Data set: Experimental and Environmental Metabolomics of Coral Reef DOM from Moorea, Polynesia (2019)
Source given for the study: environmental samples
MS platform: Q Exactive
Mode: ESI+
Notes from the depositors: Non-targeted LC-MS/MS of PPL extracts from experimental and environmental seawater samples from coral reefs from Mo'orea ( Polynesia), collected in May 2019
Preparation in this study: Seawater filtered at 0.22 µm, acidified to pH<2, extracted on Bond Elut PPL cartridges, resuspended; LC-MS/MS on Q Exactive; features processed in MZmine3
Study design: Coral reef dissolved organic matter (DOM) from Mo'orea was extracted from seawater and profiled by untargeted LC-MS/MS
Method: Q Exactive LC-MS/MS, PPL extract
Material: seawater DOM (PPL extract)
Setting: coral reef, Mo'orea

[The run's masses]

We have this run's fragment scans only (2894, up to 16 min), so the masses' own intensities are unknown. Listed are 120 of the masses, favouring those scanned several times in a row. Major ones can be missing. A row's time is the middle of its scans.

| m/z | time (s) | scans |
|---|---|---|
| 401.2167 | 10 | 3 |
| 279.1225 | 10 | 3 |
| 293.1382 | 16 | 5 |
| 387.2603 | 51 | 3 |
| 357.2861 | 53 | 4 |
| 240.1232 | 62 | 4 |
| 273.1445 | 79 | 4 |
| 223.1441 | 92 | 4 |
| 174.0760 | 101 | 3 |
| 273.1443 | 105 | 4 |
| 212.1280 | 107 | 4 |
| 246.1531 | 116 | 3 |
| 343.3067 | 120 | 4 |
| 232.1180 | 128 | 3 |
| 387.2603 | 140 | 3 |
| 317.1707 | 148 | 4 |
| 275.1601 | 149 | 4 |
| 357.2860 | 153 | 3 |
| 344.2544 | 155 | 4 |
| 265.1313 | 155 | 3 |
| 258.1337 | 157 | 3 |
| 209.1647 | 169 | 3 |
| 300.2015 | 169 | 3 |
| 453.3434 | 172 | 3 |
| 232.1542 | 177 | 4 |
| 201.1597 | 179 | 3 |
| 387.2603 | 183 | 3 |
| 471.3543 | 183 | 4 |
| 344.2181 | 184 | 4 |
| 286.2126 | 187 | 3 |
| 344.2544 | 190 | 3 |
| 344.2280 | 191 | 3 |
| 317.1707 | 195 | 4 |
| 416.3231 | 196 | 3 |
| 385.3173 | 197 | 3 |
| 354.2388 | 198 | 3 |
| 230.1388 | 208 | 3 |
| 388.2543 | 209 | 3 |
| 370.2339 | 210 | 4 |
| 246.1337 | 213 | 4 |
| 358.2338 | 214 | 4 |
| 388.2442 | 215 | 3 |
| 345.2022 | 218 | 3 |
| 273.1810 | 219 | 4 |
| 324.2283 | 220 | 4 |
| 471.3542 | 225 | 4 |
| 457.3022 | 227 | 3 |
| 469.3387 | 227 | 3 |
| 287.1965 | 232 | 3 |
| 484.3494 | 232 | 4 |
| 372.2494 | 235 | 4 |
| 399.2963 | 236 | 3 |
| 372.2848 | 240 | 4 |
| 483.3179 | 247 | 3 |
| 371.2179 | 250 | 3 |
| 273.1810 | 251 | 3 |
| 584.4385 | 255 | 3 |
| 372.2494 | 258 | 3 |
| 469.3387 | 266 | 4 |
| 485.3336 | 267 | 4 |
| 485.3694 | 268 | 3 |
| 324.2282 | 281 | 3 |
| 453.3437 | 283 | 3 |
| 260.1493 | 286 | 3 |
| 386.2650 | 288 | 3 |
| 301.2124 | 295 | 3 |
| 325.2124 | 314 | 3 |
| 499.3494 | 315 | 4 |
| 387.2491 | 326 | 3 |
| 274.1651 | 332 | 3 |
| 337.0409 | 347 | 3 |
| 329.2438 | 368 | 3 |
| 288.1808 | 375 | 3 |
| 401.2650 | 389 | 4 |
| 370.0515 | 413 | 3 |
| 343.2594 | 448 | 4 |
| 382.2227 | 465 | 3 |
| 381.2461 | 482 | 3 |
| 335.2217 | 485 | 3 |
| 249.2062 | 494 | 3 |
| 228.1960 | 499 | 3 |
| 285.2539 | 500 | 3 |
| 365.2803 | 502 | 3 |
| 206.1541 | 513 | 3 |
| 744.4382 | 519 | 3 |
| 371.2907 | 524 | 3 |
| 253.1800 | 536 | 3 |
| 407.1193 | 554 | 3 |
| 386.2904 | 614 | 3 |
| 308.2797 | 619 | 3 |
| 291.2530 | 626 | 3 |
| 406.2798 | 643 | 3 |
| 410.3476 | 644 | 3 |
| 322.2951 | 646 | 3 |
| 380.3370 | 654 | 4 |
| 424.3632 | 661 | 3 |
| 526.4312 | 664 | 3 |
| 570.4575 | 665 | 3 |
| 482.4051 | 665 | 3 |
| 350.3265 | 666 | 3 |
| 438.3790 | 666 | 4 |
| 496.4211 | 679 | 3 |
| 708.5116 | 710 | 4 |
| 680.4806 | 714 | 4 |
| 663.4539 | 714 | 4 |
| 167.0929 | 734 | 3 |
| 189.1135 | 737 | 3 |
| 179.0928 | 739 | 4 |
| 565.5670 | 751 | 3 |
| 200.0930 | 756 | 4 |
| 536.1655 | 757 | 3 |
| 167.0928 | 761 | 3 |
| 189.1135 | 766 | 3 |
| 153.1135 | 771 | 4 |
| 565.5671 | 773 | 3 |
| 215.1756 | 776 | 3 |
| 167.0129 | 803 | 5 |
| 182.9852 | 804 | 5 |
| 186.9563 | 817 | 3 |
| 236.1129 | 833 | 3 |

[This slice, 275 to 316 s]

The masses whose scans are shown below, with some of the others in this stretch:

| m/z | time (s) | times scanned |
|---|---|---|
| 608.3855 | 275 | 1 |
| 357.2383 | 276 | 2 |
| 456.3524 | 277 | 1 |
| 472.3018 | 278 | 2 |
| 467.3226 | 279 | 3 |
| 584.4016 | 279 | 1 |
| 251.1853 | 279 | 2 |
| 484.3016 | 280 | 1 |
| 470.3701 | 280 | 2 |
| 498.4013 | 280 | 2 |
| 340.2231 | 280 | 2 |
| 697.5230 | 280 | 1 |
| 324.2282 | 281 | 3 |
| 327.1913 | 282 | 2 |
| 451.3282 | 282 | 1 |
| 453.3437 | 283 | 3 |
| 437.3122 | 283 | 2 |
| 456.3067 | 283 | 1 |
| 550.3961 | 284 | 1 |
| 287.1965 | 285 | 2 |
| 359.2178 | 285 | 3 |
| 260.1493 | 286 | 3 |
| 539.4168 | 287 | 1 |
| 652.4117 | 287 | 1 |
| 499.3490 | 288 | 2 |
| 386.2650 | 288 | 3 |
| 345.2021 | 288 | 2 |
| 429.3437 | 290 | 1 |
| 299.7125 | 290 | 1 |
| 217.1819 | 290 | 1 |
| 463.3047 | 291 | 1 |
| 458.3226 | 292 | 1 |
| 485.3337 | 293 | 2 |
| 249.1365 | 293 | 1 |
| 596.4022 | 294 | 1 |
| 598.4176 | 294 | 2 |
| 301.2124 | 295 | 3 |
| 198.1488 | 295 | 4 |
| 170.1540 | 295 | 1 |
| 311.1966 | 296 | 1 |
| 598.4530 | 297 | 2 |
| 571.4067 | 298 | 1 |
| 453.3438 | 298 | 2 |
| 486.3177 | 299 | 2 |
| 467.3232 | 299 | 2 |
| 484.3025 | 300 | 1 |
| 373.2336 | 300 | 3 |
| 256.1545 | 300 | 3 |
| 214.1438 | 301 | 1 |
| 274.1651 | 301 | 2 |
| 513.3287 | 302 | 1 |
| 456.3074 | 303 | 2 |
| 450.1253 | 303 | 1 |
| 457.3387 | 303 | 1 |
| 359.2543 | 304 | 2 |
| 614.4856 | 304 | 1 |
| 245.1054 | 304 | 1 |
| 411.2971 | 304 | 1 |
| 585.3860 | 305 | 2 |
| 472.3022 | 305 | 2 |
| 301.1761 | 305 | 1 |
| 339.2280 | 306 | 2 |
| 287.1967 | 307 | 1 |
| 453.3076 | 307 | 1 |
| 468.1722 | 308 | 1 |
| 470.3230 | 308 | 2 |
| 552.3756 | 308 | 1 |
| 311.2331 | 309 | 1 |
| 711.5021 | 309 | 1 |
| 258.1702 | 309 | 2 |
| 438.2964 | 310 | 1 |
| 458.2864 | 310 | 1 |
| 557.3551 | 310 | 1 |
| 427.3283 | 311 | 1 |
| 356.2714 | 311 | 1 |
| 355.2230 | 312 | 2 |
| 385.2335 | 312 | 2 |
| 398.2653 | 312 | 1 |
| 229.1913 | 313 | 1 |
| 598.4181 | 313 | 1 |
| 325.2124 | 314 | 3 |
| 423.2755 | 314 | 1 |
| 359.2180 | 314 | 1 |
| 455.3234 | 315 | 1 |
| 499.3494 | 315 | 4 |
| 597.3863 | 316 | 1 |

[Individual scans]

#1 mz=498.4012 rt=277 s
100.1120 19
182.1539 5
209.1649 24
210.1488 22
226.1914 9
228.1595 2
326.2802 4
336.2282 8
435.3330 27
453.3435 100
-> Precursor loses C2H7N to 453.3435. Low-mass fragments fit 100.1120 C6H14N+.

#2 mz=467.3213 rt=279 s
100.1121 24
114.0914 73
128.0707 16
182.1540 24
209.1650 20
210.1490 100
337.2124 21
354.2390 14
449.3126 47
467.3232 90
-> Likely formula C24H42N4O5 ([M+H]+, ion C24H43N4O5+). (p = 0.82)

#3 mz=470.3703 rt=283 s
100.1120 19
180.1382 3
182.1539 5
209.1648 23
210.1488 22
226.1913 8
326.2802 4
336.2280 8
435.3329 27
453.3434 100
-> Precursor loses NH3 to 453.3434, H2O + NH3 to 435.3329. Tentatively O=C1CCCCC(=O)NCCCCCCNC(=O)CCCCC(=O)NCCCCCCN1 (C24H44N4O4, [M+NH4]+). (p = 0.68). Likely class: Lactams.
Chance of each structure for C24H44N4O4 [M+NH4]+:
O=C1CCCCC(=O)NCCCCCCNC(=O)CCCCC(=O)NCCCCCCN1, p=0.68
not listed, p=0.32

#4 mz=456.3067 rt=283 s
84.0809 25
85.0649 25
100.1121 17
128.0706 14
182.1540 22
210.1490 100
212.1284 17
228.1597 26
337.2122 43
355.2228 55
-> Likely formula C23H41N3O6 ([M+H]+, ion C23H42N3O6+). (p = 0.84)

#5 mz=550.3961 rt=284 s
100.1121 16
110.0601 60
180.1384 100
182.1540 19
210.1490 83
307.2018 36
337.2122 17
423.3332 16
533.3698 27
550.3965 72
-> Composition C29H52N5O5+; not identified further. (p = 0.95)

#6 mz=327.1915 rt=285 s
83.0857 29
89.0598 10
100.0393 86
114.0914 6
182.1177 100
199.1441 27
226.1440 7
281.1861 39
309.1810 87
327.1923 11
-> Composition C16H27N2O5+; not identified further. (p = 0.99)

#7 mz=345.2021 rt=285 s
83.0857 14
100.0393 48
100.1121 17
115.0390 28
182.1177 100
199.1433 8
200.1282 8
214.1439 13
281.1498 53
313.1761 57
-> Precursor loses CH4O to 313.1761. [M+H]+ of C16H28N2O6, probably COC(=O)CCC(=O)NCCCCCCNC(=O)CCC(=O)OC. (p = 0.71).
Chance of each structure for C16H28N2O6 [M+H]+:
COC(=O)CCC(=O)NCCCCCCNC(=O)CCC(=O)OC, p=0.71
not listed, p=0.29

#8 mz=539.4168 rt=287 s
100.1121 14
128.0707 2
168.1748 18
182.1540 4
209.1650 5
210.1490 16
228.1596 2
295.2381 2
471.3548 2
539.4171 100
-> Composition C29H55N4O5+; not identified further. (p = 0.96)

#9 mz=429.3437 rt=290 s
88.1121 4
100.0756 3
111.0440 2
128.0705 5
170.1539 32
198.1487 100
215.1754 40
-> Composition C22H45N4O4+; not identified further. (p = 1.00) Likely class: Fatty Acyls.

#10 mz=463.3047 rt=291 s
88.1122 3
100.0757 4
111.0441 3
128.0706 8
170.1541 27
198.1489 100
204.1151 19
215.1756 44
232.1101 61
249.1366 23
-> Low-mass fragments fit 170.1541 C10H20NO+. Tentative formulas, best first: C26H40N4NaO2+ 0.10.

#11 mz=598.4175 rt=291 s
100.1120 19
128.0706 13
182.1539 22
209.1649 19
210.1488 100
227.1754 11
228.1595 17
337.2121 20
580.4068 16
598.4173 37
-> Precursor loses H2O to 580.4068. Likely formula C30H55N5O7 ([M+H]+, ion C30H56N5O7+). (p = 0.89)

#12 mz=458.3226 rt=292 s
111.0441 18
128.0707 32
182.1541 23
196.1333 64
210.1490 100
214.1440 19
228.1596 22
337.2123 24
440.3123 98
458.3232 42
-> Likely formula C23H43N3O6 ([M+H]+, ion C23H44N3O6+). (p = 0.88)

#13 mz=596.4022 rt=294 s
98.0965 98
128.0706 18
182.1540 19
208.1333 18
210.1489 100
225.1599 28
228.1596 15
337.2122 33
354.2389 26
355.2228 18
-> Best ion formula, uncertain: C30H54N5O7+. (p = 0.81)

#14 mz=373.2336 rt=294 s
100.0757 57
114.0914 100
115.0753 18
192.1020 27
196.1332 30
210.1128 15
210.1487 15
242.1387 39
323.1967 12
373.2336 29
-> [M+H]+ of C18H32N2O6; a weak lead is O=C(O)CCCCCNC(=O)CCCCC(=O)NCCCCCC(=O)O or something close to it. (p = 0.51)

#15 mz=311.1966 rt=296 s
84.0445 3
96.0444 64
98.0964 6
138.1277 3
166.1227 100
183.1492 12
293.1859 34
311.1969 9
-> Composition C16H27N2O4+; not identified further. (p = 0.91)

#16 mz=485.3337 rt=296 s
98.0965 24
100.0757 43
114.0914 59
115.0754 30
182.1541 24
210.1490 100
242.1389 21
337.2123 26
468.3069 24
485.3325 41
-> Likely formula C24H44N4O6 ([M+H]+, ion C24H45N4O6+). (p = 0.97)

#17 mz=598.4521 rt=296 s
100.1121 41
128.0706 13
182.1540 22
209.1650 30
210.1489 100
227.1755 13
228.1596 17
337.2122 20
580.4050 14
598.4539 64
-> Likely formula C31H59N5O6 ([M+H]+, ion C31H60N5O6+). (p = 0.94)

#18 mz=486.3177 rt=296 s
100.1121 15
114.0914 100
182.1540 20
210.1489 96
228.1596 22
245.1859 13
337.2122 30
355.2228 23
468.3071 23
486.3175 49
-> Precursor loses H2O to 468.3071. [M+H]+ of C24H43N3O7; a weak lead is O=C(O)CCCCCNC(=O)CCCCCNC(=O)CCCCCNC(=O)CCCCC(=O)O or something close to it. (p = 0.51). Likely class: Carboxylic acids and derivatives.
Chance of each structure for C24H43N3O7 [M+H]+:
O=C(O)CCCCCNC(=O)CCCCCNC(=O)CCCCCNC(=O)CCCCC(=O)O, p=0.18
not listed, p=0.82

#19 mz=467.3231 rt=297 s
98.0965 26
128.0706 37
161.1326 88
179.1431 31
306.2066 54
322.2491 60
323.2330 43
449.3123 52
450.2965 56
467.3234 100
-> Composition C24H43N4O5+; not identified further. (p = 0.97)

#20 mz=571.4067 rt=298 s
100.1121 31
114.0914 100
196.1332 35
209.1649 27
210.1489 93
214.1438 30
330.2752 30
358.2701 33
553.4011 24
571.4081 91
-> Likely formula C29H54N4O7 ([M+H]+, ion C29H55N4O7+). (p = 0.95)

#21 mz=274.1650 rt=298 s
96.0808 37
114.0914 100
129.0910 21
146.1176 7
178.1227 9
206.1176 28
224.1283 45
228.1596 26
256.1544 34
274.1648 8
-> Precursor loses H2O to 256.1544, CH2O2 to 228.1596. Tentatively 6-[(6-methoxy-6-oxohexyl)amino]-6-oxohexanoic acid, COC(=O)CCCCCNC(=O)CCCCC(=O)O (C13H23NO5, [M+H]+). (p = 0.67). Likely class: Fatty Acyls.
Chance of each structure for C13H23NO5 [M+H]+:
6-[(6-methoxy-6-oxohexyl)amino]-6-oxohexanoic acid, COC(=O)CCCCCNC(=O)CCCCC(=O)O, p=0.67
not listed, p=0.33

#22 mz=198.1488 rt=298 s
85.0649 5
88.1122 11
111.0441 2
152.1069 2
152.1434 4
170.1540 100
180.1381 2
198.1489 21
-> Composition C11H20NO2+; not identified further. Possibly formed in the source. (p = 1.00)

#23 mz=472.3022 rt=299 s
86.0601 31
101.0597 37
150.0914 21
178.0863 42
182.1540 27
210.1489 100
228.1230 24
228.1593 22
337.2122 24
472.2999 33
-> Likely formula C23H41N3O7 ([M+H]+, ion C23H42N3O7+). (p = 0.81)

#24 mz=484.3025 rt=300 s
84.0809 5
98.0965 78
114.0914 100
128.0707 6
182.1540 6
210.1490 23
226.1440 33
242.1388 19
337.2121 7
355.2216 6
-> Best ion formula, uncertain: C24H42N3O7+. (p = 0.54)

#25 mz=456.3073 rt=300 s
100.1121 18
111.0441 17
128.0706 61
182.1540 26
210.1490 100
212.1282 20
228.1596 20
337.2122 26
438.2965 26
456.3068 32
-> Likely formula C23H41N3O6 ([M+H]+, ion C23H42N3O6+). (p = 0.85)

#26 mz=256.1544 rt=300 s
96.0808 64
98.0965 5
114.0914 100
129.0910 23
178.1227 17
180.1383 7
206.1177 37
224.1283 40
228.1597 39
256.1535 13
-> Composition C13H22NO4+; not identified further. (p = 1.00) Likely class: Fatty Acyls. Possibly formed in the source.

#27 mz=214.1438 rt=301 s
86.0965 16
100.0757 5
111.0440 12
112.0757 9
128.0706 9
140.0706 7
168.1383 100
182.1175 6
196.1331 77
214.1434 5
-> Composition C11H20NO3+; not identified further. (p = 1.00)

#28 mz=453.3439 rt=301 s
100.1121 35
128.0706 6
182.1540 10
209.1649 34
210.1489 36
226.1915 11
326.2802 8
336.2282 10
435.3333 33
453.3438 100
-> Composition C24H45N4O4+; not identified further. (p = 1.00) Likely class: Lactams.

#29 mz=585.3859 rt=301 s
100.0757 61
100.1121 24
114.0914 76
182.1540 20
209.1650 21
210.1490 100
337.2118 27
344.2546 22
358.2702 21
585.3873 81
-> Likely formula C29H52N4O8 ([M+H]+, ion C29H53N4O8+). (p = 0.90) Likely class: Fatty Acyls.

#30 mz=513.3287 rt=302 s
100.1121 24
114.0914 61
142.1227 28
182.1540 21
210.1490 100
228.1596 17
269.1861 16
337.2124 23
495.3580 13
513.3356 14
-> Likely formula C25H44N4O7 ([M+H]+, ion C25H45N4O7+). (p = 0.94)

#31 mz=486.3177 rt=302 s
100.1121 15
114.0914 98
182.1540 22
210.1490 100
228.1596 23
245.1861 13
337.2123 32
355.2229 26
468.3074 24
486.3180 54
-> Precursor loses H2O to 468.3074. [M+H]+ of C24H43N3O7; a weak lead is O=C(O)CCCCCNC(=O)CCCCCNC(=O)CCCCCNC(=O)CCCCC(=O)O or something close to it. (p = 0.51). Likely class: Carboxylic acids and derivatives.
Chance of each structure for C24H43N3O7 [M+H]+:
O=C(O)CCCCCNC(=O)CCCCCNC(=O)CCCCCNC(=O)CCCCC(=O)O, p=0.18
not listed, p=0.82

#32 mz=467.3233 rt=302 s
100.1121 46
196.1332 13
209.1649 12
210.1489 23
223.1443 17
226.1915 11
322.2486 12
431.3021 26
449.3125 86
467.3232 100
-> Likely formula C24H42N4O5 ([M+H]+, ion C24H43N4O5+). (p = 0.91)

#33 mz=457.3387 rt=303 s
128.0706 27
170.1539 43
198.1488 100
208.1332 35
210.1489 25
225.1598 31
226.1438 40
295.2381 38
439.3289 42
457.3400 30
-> Best ion formula, uncertain: C23H45N4O5+. (p = 0.90)

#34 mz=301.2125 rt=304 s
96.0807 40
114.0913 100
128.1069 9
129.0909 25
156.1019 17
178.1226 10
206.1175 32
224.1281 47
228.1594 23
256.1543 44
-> Likely formula C15H28N2O4 ([M+H]+, ion C15H29N2O4+). (p = 0.96)

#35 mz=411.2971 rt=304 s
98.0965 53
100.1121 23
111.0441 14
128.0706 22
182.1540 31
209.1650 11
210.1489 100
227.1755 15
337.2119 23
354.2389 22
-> Formula only (level 4): C21H38N4O4, [M+H]+.

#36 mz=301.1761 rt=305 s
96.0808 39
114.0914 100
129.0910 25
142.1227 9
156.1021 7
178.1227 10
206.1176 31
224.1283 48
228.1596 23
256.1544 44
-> Composition C14H25N2O5+; not identified further. (p = 0.96) Likely class: Fatty Acyls.

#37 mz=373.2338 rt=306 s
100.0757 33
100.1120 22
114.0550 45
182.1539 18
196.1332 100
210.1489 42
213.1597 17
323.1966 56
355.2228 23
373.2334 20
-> Likely formula C18H32N2O6 ([M+H]+, ion C18H33N2O6+). (p = 0.99). Likely class: Carboxylic acids and derivatives.
Chance of each structure for C18H32N2O6 [M+H]+:
O=C(O)CCCCC(=O)NCCCCCCNC(=O)CCCCC(=O)O, p=0.07
O=C(O)CCCCCC(=O)NCCCCCCNC(=O)CCCC(=O)O (in silico), p=0.07
not listed, p=0.86

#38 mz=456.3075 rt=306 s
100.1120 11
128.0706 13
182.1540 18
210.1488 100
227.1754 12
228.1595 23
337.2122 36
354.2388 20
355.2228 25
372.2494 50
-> Likely formula C23H41N3O6 ([M+H]+, ion C23H42N3O6+). (p = 0.85)

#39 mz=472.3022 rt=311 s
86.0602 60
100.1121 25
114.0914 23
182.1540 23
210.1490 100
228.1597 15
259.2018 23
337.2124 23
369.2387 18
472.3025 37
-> Likely formula C23H41N3O7 ([M+H]+, ion C23H42N3O7+). (p = 0.95) Likely class: Carboxylic acids and derivatives.

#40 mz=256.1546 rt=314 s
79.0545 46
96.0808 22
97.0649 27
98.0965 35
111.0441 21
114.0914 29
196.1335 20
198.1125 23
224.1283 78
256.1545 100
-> Composition C13H22NO4+; not identified further. (p = 0.99)

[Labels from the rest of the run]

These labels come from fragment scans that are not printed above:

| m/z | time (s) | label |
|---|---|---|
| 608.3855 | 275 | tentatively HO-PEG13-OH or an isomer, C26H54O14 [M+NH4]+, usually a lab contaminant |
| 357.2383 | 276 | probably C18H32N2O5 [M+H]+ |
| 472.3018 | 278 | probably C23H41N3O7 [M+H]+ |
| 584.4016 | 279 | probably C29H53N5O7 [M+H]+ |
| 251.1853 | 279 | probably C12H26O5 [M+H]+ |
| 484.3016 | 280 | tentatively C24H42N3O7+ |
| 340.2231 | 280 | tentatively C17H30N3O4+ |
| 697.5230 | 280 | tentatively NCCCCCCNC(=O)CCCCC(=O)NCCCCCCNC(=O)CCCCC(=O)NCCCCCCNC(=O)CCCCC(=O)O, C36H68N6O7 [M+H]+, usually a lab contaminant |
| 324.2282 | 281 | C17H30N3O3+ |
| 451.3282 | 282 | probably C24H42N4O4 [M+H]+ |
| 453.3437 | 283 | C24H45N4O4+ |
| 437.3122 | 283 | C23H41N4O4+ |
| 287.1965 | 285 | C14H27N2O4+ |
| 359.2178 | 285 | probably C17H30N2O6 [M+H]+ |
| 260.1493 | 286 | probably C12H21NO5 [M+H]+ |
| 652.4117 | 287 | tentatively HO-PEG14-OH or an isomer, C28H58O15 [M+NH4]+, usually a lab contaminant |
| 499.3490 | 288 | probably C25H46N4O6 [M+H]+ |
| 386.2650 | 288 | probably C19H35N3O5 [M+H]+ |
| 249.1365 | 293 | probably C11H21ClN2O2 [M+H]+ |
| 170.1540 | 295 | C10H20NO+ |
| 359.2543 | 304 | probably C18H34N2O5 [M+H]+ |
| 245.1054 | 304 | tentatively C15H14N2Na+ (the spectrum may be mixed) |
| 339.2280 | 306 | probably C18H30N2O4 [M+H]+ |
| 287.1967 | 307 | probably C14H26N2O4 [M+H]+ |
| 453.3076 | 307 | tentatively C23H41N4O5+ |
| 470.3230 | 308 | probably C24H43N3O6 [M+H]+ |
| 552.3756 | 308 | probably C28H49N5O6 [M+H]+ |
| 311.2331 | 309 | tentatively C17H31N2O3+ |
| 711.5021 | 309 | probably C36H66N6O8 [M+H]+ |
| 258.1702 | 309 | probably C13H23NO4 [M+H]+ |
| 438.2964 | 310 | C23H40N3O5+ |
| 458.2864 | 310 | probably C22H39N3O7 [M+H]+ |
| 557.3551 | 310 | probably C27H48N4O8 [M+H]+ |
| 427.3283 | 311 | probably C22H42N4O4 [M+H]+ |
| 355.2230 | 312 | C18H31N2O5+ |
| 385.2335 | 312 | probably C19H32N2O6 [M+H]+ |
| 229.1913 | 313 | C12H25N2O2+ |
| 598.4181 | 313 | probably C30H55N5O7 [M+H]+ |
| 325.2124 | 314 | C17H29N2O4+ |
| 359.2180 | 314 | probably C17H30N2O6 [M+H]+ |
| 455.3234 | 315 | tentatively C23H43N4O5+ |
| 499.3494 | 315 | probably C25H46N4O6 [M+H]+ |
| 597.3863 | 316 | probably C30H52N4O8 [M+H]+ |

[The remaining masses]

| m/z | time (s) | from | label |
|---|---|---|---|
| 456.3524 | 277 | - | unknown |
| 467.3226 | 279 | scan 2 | probably C24H42N4O5 [M+H]+ |
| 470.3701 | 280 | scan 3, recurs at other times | tentatively O=C1CCCCC(=O)NCCCCCCNC(=O)CCCCC(=O)NCCCCCCN1, C24H44N4O4 [M+NH4]+, usually a lab contaminant (perhaps background, or a peak's tail) |
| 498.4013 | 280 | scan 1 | unknown |
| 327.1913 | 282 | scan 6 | C16H27N2O5+ |
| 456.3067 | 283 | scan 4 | probably C23H41N3O6 [M+H]+ |
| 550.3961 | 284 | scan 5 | C29H52N5O5+ |
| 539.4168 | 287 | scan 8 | C29H55N4O5+ |
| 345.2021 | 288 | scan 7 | likely COC(=O)CCC(=O)NCCCCCCNC(=O)CCC(=O)OC, C16H28N2O6 [M+H]+, usually a lab contaminant |
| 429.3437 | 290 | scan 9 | C22H45N4O4+ |
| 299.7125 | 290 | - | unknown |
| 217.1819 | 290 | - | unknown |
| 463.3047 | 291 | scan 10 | unknown |
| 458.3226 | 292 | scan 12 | probably C23H43N3O6 [M+H]+ |
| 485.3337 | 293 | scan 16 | probably C24H44N4O6 [M+H]+ |
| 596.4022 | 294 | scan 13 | tentatively C30H54N5O7+ |
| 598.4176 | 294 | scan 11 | probably C30H55N5O7 [M+H]+ |
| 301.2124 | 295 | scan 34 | probably C15H28N2O4 [M+H]+ |
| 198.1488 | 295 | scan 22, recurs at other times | C11H20NO2+ (perhaps background, or a peak's tail) |
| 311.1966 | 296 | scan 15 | C16H27N2O4+ |
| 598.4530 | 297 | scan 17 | probably C31H59N5O6 [M+H]+ |
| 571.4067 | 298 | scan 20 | probably C29H54N4O7 [M+H]+ |
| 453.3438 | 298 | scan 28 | C24H45N4O4+ |
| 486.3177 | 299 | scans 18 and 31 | tentatively O=C(O)CCCCCNC(=O)CCCCCNC(=O)CCCCCNC(=O)CCCCC(=O)O or an isomer, C24H43N3O7 [M+H]+, usually a lab contaminant |
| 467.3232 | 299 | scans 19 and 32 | probably C24H42N4O5 [M+H]+ |
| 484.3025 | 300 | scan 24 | tentatively C24H42N3O7+ |
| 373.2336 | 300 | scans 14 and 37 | tentatively O=C(O)CCCCCNC(=O)CCCCC(=O)NCCCCCC(=O)O or an isomer, C18H32N2O6 [M+H]+, usually a lab contaminant |
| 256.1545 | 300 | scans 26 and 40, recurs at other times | C13H22NO4+ (perhaps background, or a peak's tail) |
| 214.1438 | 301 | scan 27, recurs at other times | C11H20NO3+ (perhaps background, or a peak's tail) |
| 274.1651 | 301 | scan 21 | tentatively 6-[(6-methoxy-6-oxohexyl)amino]-6-oxohexanoic acid, C13H23NO5 [M+H]+, usually a lab contaminant |
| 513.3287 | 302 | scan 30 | probably C25H44N4O7 [M+H]+ |
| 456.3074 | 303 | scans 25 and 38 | probably C23H41N3O6 [M+H]+ |
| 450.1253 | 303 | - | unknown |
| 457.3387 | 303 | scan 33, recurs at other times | tentatively C23H45N4O5+ (perhaps background, or a peak's tail) |
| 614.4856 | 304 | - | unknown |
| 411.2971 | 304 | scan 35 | probably C21H38N4O4 [M+H]+ |
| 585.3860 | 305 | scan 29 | probably C29H52N4O8 [M+H]+ |
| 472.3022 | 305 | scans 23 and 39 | probably C23H41N3O7 [M+H]+ |
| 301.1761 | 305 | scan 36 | C14H25N2O5+ |
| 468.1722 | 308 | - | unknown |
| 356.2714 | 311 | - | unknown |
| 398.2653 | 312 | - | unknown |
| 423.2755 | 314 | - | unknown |